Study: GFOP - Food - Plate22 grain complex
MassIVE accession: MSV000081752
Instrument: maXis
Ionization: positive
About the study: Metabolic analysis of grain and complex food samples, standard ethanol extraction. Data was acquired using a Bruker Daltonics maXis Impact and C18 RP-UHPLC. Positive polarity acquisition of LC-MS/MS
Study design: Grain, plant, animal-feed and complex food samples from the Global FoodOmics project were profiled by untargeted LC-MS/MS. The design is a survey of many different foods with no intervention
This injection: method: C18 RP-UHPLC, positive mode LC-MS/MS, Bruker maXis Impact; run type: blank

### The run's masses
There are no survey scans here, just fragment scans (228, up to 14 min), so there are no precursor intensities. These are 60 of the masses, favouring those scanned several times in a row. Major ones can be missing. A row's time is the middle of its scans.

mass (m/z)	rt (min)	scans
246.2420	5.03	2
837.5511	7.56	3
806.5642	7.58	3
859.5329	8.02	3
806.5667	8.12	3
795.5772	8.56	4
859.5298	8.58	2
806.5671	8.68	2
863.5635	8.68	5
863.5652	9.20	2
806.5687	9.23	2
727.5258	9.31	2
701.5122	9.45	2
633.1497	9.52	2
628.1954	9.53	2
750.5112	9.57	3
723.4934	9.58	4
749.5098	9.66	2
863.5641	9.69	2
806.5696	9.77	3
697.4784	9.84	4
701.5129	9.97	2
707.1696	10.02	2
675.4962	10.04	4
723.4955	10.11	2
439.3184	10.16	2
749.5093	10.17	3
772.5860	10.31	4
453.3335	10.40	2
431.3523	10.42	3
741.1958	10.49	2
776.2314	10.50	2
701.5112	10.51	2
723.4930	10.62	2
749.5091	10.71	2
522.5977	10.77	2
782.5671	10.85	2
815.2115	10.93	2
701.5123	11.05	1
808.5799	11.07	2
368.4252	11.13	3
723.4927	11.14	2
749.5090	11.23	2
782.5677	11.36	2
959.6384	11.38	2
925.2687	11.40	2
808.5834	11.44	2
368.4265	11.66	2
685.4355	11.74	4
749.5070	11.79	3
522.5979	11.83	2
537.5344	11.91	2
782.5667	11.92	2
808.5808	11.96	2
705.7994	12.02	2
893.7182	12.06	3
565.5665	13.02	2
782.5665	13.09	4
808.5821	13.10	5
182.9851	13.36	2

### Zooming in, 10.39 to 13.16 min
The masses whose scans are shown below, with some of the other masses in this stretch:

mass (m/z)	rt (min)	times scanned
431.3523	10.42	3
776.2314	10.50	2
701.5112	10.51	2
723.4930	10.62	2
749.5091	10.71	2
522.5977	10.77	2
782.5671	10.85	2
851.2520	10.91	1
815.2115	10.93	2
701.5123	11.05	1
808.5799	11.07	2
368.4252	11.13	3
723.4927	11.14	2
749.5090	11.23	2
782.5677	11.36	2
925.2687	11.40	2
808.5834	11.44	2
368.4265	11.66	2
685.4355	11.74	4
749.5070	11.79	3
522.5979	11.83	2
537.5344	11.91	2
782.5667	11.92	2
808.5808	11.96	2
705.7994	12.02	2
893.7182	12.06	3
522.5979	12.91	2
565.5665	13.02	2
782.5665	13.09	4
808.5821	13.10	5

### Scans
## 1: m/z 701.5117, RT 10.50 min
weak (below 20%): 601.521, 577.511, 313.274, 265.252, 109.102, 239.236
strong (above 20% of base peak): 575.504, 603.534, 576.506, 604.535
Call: [M+H]+ of C39H73O8P; a weak lead is CCCCCC=CCC=CCCCCCCCC(=O)OCC(COP(=O)(O)OCC)OC(=O)CCCCCCCCCCCCCCC or something close to it.
Peak formulas, by exact mass:
603.534 C39H71O4+
601.521 C39H69O4+
575.504 C37H67O4+
313.274 C19H37O3+
265.252 C18H33O+
239.236 C16H31O+
109.102 C8H13+

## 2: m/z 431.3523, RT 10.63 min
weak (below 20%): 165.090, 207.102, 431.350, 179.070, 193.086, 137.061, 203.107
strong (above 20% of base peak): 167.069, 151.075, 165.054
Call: Ion C28H47O3+, likely [M+H]+ of C28H46O3; structure open.
Possible structures for C28H46O3 [M+H]+ (probability):
CC1=C(C)C2=C(CCC(C)(CCCC(C)CCCC(C)CCCC(C)C)O2)C(=O)C1=O (0.11)
CC(=CCC1=C(O)C(C)=C(C)C(=O)C1=O)CCCC(C)CCCC(C)CCCC(C)C (0.06)
Cc1c(O)cc2c(c1C)OC(C)(CCCC(C)CCCC(C)CCCC(C)C)CC2=O (0.05)
Cc1c(O)cc2c(c1C=O)OC(C)(CCCC(C)CCCC(C)CCCC(C)C)CC2 (0.03)
other (0.75)
Peak formulas, by exact mass:
431.350 precursor
207.102 C12H15O3+
203.107 C13H15O2+
193.086 C11H13O3+
179.070 C10H11O3+
165.090 C10H13O2+
165.054 C9H9O3+
151.075 C9H11O2+
137.061 C8H9O2+

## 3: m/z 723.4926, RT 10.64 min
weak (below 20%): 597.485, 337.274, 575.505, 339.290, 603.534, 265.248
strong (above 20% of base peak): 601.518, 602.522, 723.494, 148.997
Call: Ion C39H73NaO8P+, likely [M+Na]+ of C39H73O8P; structure open.
Peak formulas, by exact mass:
723.494 precursor
603.534 C37H72NaO4+
601.518 C37H70NaO4+
575.505 C37H67O4+
339.290 C21H39O3+
337.274 C21H37O3+
148.997 C2H7NaO4P+

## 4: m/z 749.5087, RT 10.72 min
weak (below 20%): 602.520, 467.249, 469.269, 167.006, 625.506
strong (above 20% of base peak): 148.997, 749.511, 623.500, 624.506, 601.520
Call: Ion C41H75NaO8P+, likely [M+Na]+ of C41H75O8P; structure open.
Peak formulas, by exact mass:
749.511 precursor
148.997 C2H7NaO4P+

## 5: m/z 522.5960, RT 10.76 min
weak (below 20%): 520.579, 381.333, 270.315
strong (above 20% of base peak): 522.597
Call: The ion is C36H76N+.

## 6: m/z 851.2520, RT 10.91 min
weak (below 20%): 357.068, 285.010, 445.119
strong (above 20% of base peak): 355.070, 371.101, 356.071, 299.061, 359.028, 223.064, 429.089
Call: Likely siloxane background ion.

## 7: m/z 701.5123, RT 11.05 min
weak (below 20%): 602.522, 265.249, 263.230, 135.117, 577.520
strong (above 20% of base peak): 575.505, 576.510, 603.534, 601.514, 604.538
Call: [M+H]+ of C39H73O8P; a weak lead is CCCCCC=CCC=CCCCCCCCC(=O)OCC(COP(=O)(O)OCC)OC(=O)CCCCCCCCCCCCCCC or something close to it.
Peak formulas, by exact mass:
603.534 C39H71O4+
577.520 C37H69O4+
575.505 C37H67O4+
135.117 C10H15+

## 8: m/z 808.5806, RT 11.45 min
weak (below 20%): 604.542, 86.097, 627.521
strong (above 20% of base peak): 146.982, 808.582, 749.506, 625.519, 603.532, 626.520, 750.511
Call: Ion C44H84NNaO8P+, likely [M+Na]+ of C44H84NO8P; structure open. Class: Glycerophospholipids.
Peak formulas, by exact mass:
808.582 precursor
749.506 C41H75NaO8P+
146.982 C2H5NaO4P+
86.097 C5H12N+

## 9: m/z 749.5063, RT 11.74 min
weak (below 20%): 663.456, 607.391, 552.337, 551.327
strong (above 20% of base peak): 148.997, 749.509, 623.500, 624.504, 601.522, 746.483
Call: Ion C41H75NaO8P+, likely [M+Na]+ of C41H75O8P; structure open.
Peak formulas, by exact mass:
749.509 precursor
601.522 C39H69O4+
148.997 C2H7NaO4P+

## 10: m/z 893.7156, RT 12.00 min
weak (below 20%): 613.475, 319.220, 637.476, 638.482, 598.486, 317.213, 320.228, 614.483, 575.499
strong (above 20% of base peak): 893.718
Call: Ion formula probably C55H98NaO7+. This scan alone may not settle the call.

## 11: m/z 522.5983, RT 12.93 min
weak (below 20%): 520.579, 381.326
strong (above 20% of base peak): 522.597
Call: Ion formula probably C36H76N+.

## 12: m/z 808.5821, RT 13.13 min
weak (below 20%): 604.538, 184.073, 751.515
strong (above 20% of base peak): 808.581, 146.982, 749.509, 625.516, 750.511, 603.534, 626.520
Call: Ion C44H84NNaO8P+, likely [M+Na]+ of C44H84NO8P; structure open.
Peak formulas, by exact mass:
808.581 precursor
749.509 C41H75NaO8P+
146.982 C2H5NaO4P+

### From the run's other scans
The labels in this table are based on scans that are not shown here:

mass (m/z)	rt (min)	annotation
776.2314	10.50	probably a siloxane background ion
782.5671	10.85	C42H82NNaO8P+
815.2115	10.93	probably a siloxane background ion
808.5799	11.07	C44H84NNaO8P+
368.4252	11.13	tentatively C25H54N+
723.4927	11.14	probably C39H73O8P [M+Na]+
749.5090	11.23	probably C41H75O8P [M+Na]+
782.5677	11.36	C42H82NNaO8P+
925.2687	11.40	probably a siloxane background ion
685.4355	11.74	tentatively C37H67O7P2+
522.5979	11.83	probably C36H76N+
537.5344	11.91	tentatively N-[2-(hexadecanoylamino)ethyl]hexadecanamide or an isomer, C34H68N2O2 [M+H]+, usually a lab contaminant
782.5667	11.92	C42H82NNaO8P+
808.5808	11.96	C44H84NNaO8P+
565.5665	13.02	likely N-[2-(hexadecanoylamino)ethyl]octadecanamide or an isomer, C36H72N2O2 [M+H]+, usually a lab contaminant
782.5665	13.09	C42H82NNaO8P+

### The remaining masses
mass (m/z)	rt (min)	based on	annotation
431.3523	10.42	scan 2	probably C28H46O3 [M+H]+
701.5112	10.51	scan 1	tentatively CCCCCC=CCC=CCCCCCCCC(=O)OCC(COP(=O)(O)OCC)OC(=O)CCCCCCCCCCCCCCC or an isomer, C39H73O8P [M+H]+
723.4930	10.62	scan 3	probably C39H73O8P [M+Na]+
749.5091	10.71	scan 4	probably C41H75O8P [M+Na]+
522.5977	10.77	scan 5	probably C36H76N+
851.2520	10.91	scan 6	probably a siloxane background ion
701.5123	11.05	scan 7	tentatively CCCCCC=CCC=CCCCCCCCC(=O)OCC(COP(=O)(O)OCC)OC(=O)CCCCCCCCCCCCCCC or an isomer, C39H73O8P [M+H]+
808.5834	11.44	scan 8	probably C44H84NO8P [M+Na]+
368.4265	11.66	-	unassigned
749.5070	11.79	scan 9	probably C41H75O8P [M+Na]+
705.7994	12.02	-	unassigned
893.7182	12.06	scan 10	tentatively C55H98NaO7+
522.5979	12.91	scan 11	tentatively C36H76N+
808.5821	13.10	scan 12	probably C44H84NO8P [M+Na]+